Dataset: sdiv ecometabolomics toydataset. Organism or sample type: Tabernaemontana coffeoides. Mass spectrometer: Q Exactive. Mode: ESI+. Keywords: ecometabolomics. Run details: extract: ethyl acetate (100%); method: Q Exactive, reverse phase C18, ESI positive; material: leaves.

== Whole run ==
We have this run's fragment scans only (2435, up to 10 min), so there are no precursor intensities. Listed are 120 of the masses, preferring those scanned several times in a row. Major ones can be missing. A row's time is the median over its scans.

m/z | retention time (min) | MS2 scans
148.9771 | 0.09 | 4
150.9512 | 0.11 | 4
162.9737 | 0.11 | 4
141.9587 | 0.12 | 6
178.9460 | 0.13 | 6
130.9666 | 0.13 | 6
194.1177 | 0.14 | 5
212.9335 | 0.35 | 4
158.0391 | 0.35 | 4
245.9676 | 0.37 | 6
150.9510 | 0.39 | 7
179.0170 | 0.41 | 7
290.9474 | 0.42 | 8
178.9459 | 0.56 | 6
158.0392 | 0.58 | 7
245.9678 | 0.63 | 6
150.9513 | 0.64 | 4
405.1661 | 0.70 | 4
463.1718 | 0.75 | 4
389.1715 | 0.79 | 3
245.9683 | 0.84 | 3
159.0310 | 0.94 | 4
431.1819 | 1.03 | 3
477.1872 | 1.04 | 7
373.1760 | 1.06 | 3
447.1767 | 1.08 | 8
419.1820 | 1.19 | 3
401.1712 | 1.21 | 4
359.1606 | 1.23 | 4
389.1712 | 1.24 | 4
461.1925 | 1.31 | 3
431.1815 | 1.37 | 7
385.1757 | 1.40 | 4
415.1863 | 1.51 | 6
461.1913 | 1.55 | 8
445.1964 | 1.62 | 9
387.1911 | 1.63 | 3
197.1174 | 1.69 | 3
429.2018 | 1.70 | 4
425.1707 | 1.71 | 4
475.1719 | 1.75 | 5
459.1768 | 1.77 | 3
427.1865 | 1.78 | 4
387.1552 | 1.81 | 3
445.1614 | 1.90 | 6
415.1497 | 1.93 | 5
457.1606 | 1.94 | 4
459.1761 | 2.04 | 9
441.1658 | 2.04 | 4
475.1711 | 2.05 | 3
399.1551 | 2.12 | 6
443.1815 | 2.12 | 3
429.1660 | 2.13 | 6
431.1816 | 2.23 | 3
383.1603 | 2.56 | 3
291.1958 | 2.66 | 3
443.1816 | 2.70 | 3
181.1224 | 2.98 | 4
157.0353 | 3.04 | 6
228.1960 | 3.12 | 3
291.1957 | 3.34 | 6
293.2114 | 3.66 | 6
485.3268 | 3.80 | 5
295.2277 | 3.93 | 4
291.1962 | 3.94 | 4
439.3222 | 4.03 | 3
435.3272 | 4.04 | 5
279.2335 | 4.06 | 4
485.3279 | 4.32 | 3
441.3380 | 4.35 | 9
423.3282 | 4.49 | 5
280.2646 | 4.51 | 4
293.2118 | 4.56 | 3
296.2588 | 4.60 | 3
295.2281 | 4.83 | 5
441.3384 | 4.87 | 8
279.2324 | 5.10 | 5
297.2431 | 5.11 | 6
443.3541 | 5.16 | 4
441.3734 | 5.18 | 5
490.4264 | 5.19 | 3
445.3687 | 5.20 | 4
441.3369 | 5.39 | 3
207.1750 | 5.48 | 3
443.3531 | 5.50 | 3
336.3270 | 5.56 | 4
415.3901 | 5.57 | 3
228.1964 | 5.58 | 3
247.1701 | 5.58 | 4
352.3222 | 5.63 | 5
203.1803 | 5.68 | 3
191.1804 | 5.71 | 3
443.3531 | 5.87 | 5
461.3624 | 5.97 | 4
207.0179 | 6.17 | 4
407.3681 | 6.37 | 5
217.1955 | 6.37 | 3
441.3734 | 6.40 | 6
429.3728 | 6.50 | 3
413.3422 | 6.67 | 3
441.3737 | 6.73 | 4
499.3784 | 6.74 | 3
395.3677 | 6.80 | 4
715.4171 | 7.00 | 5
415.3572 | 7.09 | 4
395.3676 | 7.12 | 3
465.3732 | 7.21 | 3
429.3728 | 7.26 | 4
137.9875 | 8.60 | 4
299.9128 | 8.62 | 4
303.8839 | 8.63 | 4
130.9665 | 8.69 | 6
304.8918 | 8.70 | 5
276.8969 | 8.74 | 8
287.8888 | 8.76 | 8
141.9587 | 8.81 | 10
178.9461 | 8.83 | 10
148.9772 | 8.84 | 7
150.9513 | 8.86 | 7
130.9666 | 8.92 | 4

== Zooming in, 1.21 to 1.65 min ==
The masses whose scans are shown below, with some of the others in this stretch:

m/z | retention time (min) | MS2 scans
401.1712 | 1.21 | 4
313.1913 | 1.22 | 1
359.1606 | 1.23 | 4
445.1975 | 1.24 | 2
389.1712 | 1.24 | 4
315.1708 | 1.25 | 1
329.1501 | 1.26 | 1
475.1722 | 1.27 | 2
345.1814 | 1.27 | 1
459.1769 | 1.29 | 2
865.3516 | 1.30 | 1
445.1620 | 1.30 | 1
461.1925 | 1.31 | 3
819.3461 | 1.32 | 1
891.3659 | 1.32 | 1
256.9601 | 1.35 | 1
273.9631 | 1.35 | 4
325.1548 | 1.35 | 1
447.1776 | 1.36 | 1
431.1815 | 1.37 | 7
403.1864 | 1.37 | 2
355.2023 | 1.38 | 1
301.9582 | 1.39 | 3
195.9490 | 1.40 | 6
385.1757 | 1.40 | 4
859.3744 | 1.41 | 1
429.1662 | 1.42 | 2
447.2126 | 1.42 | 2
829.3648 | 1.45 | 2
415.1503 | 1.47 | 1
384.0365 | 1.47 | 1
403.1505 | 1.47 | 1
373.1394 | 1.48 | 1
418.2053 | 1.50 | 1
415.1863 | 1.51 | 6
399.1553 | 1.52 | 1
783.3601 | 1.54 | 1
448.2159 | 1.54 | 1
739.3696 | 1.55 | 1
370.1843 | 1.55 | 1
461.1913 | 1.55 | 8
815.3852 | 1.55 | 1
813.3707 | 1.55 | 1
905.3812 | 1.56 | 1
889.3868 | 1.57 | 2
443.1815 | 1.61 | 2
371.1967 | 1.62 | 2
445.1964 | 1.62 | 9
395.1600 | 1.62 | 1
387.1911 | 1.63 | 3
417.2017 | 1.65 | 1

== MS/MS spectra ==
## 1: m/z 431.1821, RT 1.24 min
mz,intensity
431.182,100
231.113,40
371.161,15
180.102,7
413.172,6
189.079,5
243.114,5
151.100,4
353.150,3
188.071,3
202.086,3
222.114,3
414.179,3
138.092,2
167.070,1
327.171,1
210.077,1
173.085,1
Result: Likely formula C22H26N2O7 ([M+H]+, ion C22H27N2O7+).
Peak formulas, by exact mass:
138.092 C8H12NO+
180.102 C10H14NO2+
188.071 C11H10NO2+
189.079 C11H11NO2+•
202.086 C12H12NO2+
222.114 C12H16NO3+
231.113 C13H15N2O2+
243.114 C14H15N2O2+
353.150 C20H21N2O4+
371.161 C20H23N2O5+
413.172 C22H25N2O6+
431.182 C22H27N2O7+ precursor

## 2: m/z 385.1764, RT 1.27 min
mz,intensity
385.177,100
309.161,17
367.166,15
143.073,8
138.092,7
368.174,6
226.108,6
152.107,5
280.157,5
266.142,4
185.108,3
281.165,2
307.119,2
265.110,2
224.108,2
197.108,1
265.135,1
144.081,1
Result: Ion formula C21H25N2O5+; adduct and structure open.
Peak formulas, by exact mass:
138.092 C8H12NO+
143.073 C10H9N+•
144.081 C10H10N+
152.107 C9H14NO+
185.108 C12H13N2+
197.108 C13H13N2+
224.108 C15H14NO+
226.108 C11H16NO4+
265.110 C14H17O5+
265.135 C17H17N2O+
266.142 C14H20NO4+
280.157 C15H22NO4+
281.165 C18H21N2O+
309.161 C19H21N2O2+
367.166 C21H23N2O4+
368.174 C21H24N2O4+•
385.177 C21H25N2O5+ precursor

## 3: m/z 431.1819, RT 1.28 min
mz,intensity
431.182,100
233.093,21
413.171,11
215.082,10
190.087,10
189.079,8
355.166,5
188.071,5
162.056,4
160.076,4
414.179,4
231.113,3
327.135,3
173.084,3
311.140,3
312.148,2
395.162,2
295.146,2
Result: Likely formula C22H26N2O7 ([M+H]+, ion C22H27N2O7+).
Peak formulas, by exact mass:
160.076 C10H10NO+
162.056 C9H8NO2+
173.084 C11H11NO+•
188.071 C11H10NO2+
189.079 C11H11NO2+•
190.087 C11H12NO2+
215.082 C12H11N2O2+
231.113 C13H15N2O2+
233.093 C12H13N2O3+
295.146 C18H19N2O2+
311.140 C18H19N2O3+
327.135 C18H19N2O4+
355.166 C20H23N2O4+
395.162 C22H23N2O5+
413.171 C22H25N2O6+
414.179 C22H26N2O6+•
431.182 C22H27N2O7+ precursor

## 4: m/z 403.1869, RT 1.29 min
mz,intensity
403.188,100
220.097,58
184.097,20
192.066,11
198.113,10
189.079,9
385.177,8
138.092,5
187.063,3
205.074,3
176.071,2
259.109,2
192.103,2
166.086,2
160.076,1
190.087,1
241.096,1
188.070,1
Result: Likely formula C21H26N2O6 ([M+H]+, ion C21H27N2O6+). Likely class: Indoles and derivatives.
Peak formulas, by exact mass:
138.092 C8H12NO+
184.097 C9H14NO3+
189.079 C11H11NO2+•
192.066 C10H10NO3+
198.113 C10H16NO3+
220.097 C12H14NO3+
385.177 C21H25N2O5+
403.188 C21H27N2O6+ precursor

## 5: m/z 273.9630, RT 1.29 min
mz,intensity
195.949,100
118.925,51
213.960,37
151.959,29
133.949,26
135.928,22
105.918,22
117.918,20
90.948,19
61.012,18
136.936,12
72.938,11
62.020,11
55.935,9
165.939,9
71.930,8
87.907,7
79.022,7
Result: Reads as inorganic or metal-containing ion.

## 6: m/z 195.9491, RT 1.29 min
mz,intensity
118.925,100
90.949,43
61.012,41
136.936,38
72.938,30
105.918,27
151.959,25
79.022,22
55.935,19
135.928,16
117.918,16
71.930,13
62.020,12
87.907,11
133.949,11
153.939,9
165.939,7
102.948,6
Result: Reads as inorganic or metal-containing ion.

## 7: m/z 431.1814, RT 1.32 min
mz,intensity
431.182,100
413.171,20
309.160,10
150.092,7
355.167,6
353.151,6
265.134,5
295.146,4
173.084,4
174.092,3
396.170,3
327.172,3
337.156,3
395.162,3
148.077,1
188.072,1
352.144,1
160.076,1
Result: Likely formula C22H26N2O7 ([M+H]+, ion C22H27N2O7+).
Peak formulas, by exact mass:
148.077 C9H10NO+
150.092 C9H12NO+
160.076 C10H10NO+
173.084 C11H11NO+•
174.092 C11H12NO+
188.072 C11H10NO2+
265.134 C17H17N2O+
295.146 C18H19N2O2+
309.160 C19H21N2O2+
327.172 C19H23N2O3+
337.156 C20H21N2O3+
353.151 C20H21N2O4+
355.167 C20H23N2O4+
395.162 C22H23N2O5+
396.170 C22H24N2O5+•
413.171 C22H25N2O6+
431.182 C22H27N2O7+ precursor

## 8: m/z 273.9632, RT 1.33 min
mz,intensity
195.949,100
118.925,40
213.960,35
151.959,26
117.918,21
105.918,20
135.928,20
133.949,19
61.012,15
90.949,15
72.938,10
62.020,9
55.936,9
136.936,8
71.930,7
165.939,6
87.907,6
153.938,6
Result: Reads as inorganic or metal-containing ion.

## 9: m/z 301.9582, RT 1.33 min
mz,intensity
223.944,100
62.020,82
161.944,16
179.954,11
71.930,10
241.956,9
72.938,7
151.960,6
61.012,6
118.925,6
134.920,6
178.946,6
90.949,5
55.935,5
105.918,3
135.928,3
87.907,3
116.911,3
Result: Reads as inorganic or metal-containing ion.

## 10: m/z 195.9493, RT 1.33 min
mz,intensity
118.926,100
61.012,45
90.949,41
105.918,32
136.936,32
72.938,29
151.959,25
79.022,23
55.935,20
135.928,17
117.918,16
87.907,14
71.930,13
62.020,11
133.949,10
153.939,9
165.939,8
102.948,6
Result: Reads as inorganic or metal-containing ion.

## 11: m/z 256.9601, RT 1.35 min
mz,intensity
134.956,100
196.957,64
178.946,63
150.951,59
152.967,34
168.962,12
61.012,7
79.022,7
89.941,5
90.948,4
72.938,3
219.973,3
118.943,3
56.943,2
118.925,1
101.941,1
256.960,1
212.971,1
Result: Reads as inorganic or metal-containing ion.

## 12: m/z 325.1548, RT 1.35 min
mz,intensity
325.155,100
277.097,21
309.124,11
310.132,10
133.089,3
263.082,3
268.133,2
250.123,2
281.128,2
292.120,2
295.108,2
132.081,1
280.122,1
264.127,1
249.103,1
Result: Ion formula C19H21N2O3+; adduct and structure open.
Peak formulas, by exact mass:
132.081 C9H10N+
133.089 C9H11N+•
250.123 C17H16NO+
263.082 C16H11N2O2+
268.133 C17H18NO2+
277.097 C17H13N2O2+
281.128 C17H17N2O2+
295.108 C17H15N2O3+
309.124 C18H17N2O3+
310.132 C18H18N2O3+•
325.155 C19H21N2O3+ precursor

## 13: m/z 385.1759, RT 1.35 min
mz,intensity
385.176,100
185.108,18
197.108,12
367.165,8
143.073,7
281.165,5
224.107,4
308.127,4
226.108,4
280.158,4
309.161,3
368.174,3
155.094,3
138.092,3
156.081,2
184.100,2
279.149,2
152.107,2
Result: Ion formula C21H25N2O5+; adduct and structure open.
Peak formulas, by exact mass:
138.092 C8H12NO+
143.073 C10H9N+•
152.107 C9H14NO+
156.081 C11H10N+
184.100 C12H12N2+•
185.108 C12H13N2+
197.108 C13H13N2+
224.107 C15H14NO+
226.108 C11H16NO4+
279.149 C18H19N2O+
281.165 C18H21N2O+
309.161 C19H21N2O2+
367.165 C21H23N2O4+
368.174 C21H24N2O4+•
385.176 C21H25N2O5+ precursor

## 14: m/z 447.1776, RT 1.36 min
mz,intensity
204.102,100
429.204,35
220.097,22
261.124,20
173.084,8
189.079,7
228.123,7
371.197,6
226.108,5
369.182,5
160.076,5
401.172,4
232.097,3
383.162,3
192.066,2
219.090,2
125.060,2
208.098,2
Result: Best ion formula, uncertain: C22H27N2O8+. Another ion of the same compound would help confirm this.
Peak formulas, by exact mass:
160.076 C10H10NO+
204.102 C12H14NO2+
220.097 C12H14NO3+
226.108 C11H16NO4+
228.123 C11H18NO4+
261.124 C14H17N2O3+
369.182 C21H25N2O4+
401.172 C21H25N2O6+

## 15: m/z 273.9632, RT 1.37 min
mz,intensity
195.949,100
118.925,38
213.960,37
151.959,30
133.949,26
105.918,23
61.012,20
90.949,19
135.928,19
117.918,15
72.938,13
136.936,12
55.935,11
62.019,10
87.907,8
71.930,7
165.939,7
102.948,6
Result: Reads as inorganic or metal-containing ion.

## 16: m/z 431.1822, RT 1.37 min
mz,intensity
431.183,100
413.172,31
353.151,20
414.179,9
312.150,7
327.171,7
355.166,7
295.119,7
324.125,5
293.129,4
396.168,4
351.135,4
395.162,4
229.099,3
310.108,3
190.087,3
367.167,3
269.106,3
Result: Likely formula C22H26N2O7 ([M+H]+, ion C22H27N2O7+).
Peak formulas, by exact mass:
190.087 C11H12NO2+
229.099 C13H13N2O2+
293.129 C18H17N2O2+
295.119 C15H19O6+
310.108 C18H16NO4+
312.150 C18H20N2O3+•
324.125 C19H18NO4+
327.171 C19H23N2O3+
351.135 C20H19N2O4+
353.151 C20H21N2O4+
355.166 C20H23N2O4+
367.167 C21H23N2O4+
395.162 C22H23N2O5+
396.168 C22H24N2O5+•
413.172 C22H25N2O6+
414.179 C22H26N2O6+•
431.183 C22H27N2O7+ precursor

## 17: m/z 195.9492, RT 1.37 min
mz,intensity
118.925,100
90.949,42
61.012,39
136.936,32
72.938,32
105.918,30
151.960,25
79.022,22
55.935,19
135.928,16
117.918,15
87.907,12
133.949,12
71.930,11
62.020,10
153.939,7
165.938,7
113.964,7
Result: Reads as inorganic or metal-containing ion.

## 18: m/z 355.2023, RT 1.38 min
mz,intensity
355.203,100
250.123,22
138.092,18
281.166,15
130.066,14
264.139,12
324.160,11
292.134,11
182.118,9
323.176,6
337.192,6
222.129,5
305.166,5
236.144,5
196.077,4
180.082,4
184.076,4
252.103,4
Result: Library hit: Tabernaemontanine; C21H26N2O3; [M+H]+; C1c2c([nH]c3ccccc23)C(=O)CC2C(CC)CN(C)C1C2C(=O)OC.
Peak formulas, by exact mass:
130.066 C9H8N+ indolylmethyl (quinolinium)
138.092 C8H12NO+
180.082 C13H10N+
182.118 C10H16NO2+
184.076 C12H10NO+
196.077 C13H10NO+
222.129 C16H16N+
236.144 C17H18N+
250.123 C17H16NO+
252.103 C16H14NO2+
264.139 C18H18NO+
281.166 C18H21N2O+
292.134 C19H18NO2+
305.166 C20H21N2O+
323.176 C20H23N2O2+
324.160 C20H22NO3+
337.192 C21H25N2O2+
355.203 C21H27N2O3+ precursor

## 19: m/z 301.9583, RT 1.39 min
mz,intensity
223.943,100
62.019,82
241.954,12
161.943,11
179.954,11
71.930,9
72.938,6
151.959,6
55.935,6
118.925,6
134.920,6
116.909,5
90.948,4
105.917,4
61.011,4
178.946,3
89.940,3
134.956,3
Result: Reads as inorganic or metal-containing ion.

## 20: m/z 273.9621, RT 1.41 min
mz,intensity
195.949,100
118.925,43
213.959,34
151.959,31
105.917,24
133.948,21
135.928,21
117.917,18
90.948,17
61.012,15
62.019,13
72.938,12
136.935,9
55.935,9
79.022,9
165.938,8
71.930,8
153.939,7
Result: Reads as inorganic or metal-containing ion.

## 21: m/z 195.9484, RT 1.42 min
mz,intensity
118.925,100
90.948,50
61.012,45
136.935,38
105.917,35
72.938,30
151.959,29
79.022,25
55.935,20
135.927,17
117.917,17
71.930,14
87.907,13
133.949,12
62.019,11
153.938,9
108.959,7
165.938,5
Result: Reads as inorganic or metal-containing ion.

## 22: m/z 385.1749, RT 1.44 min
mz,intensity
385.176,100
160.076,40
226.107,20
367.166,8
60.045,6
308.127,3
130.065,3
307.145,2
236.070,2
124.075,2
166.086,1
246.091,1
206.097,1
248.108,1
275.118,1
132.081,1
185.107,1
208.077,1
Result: Likely formula C21H24N2O5 ([M+H]+, ion C21H25N2O5+).
Peak formulas, by exact mass:
60.045 C2H6NO+
124.075 C7H10NO+
130.065 C9H8N+
160.076 C10H10NO+
226.107 C11H16NO4+
236.070 C15H10NO2+
307.145 C19H19N2O2+
367.166 C21H23N2O4+
385.176 C21H25N2O5+ precursor

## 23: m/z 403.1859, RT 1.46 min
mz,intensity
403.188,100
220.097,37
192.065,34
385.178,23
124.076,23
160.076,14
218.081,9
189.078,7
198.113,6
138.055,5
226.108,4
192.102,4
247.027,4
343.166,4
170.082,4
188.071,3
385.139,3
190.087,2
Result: Likely formula C21H26N2O6 ([M+H]+, ion C21H27N2O6+).
Ranked candidates for C21H26N2O6 [M+H]+:
CCOc1cc(=O)n2c(c1C(=O)Nc1cc(OC)c(OC)c(OC)c1)CCCC2 0.10
COc1cc(NC(=O)c2c(OC)cc(=O)n3c2CCCCC3)cc(OC)c1OC 0.03
other 0.87
Peak formulas, by exact mass:
124.076 C7H10NO+
138.055 C7H8NO2+
160.076 C10H10NO+
170.082 C8H12NO3+
188.071 C11H10NO2+
189.078 C11H11NO2+•
190.087 C11H12NO2+
192.065 C10H10NO3+
192.102 C11H14NO2+
198.113 C10H16NO3+
218.081 C12H12NO3+
220.097 C12H14NO3+
226.108 C11H16NO4+
343.166 C19H23N2O4+
385.178 C21H25N2O5+
403.188 C21H27N2O6+ precursor

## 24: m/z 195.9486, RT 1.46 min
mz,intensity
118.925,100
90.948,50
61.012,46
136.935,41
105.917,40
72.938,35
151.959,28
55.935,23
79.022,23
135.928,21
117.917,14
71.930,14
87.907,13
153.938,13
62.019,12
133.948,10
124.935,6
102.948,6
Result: Reads as inorganic or metal-containing ion.

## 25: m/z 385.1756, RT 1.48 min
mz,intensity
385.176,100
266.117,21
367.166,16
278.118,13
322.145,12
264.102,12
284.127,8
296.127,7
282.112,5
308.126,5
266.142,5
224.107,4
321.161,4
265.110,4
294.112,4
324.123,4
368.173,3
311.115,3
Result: Likely formula C21H24N2O5 ([M+H]+, ion C21H25N2O5+).
Peak formulas, by exact mass:
224.107 C15H14NO+
264.102 C17H14NO2+
265.110 C17H15NO2+•
266.117 C17H16NO2+
266.142 C17H18N2O+•
278.118 C18H16NO2+
282.112 C17H16NO3+
294.112 C18H16NO3+
311.115 C18H17NO4+•
321.161 C20H21N2O2+
322.145 C20H20NO3+
324.123 C19H18NO4+
367.166 C21H23N2O4+
368.173 C21H24N2O4+•
385.176 C21H25N2O5+ precursor

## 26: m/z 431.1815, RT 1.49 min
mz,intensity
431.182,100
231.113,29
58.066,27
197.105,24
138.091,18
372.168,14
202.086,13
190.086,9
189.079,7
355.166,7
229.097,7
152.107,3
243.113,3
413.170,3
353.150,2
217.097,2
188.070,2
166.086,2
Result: Best ion formula, uncertain: C22H27N2O7+.
Peak formulas, by exact mass:
58.066 C3H8N+
138.091 C8H12NO+
152.107 C9H14NO+
166.086 C9H12NO2+
188.070 C11H10NO2+
189.079 C11H11NO2+•
190.086 C11H12NO2+
197.105 C10H15NO3+•
202.086 C12H12NO2+
217.097 C12H13N2O2+
229.097 C13H13N2O2+
231.113 C13H15N2O2+
243.113 C14H15N2O2+
353.150 C20H21N2O4+
355.166 C20H23N2O4+
372.168 C20H24N2O5+•
413.170 C22H25N2O6+
431.182 C22H27N2O7+ precursor

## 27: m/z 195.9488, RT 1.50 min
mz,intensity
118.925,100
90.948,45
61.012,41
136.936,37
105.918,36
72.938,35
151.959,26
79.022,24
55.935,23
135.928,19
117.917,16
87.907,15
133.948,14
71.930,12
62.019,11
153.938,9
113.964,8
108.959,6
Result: Reads as inorganic or metal-containing ion.

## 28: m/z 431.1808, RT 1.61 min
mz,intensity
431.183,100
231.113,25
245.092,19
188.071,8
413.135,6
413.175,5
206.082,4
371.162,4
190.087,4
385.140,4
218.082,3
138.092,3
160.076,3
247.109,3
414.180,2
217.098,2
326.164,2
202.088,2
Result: Best ion formula, uncertain: C22H27N2O7+.
Peak formulas, by exact mass:
138.092 C8H12NO+
160.076 C10H10NO+
188.071 C11H10NO2+
190.087 C11H12NO2+
202.088 C12H12NO2+
206.082 C11H12NO3+
217.098 C12H13N2O2+
218.082 C12H12NO3+
231.113 C13H15N2O2+
245.092 C13H13N2O3+
247.109 C13H15N2O3+
371.162 C20H23N2O5+
385.140 C20H21N2O6+
413.175 C22H25N2O6+
431.183 C22H27N2O7+ precursor

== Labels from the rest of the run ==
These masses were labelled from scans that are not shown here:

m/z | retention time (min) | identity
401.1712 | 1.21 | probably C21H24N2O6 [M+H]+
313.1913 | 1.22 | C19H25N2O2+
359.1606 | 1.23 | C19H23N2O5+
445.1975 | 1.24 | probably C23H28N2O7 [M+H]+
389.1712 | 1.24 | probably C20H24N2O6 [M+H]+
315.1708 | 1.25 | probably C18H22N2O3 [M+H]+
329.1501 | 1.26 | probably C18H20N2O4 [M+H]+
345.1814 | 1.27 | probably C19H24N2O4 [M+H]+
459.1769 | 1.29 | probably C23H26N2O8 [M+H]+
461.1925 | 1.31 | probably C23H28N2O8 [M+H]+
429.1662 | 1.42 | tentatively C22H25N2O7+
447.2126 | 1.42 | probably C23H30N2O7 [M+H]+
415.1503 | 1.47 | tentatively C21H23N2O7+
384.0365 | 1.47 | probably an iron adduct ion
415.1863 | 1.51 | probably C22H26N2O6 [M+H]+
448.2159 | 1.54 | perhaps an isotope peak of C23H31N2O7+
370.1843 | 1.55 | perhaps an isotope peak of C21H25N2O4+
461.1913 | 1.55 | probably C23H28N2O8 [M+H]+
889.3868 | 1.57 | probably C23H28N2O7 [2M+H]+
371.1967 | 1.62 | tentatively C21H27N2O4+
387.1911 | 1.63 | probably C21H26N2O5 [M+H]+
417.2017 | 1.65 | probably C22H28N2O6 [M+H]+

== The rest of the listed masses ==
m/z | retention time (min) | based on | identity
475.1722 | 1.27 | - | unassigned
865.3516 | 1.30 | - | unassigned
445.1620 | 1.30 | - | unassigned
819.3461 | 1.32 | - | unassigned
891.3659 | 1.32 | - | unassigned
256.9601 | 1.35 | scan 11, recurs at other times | probably an inorganic or metal-containing ion (perhaps background, or a peak's tail)
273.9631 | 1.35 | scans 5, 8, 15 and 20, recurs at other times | probably an inorganic or metal-containing ion (perhaps background, or a peak's tail)
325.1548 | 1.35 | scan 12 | C19H21N2O3+
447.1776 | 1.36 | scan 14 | tentatively C22H27N2O8+
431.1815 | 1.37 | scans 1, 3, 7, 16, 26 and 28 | probably C22H26N2O7 [M+H]+
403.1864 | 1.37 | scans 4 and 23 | probably C21H26N2O6 [M+H]+
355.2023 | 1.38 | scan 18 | putatively Tabernaemontanine, C21H26N2O3 [M+H]+
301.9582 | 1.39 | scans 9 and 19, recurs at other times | probably an inorganic or metal-containing ion (perhaps background, or a peak's tail)
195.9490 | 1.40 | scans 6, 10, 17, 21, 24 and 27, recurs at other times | probably an inorganic or metal-containing ion (perhaps background, or a peak's tail)
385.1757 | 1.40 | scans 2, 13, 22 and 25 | probably C21H24N2O5 [M+H]+
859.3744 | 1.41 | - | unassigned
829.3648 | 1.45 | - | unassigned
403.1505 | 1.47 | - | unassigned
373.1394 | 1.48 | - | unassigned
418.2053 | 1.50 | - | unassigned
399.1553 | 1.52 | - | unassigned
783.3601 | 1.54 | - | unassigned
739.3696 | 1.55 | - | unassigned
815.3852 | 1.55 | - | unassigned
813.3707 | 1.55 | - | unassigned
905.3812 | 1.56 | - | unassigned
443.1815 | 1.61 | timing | probably [M+H-H2O]+ of the molecule that gives 461.1913 (C23H28N2O8)
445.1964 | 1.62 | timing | probably [M+H]+ of the molecule that gives 889.3868 (C23H28N2O7)
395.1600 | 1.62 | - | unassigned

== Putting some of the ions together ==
- At 1.55 min, 2 masses probably come from one molecule, C23H28N2O8: 461.1913 [M+H]+ and 443.1815 [M+H-H2O]+.
- At 1.57 min, 2 masses probably come from one molecule, C23H28N2O7: 889.3868 [2M+H]+ and 445.1964 [M+H]+.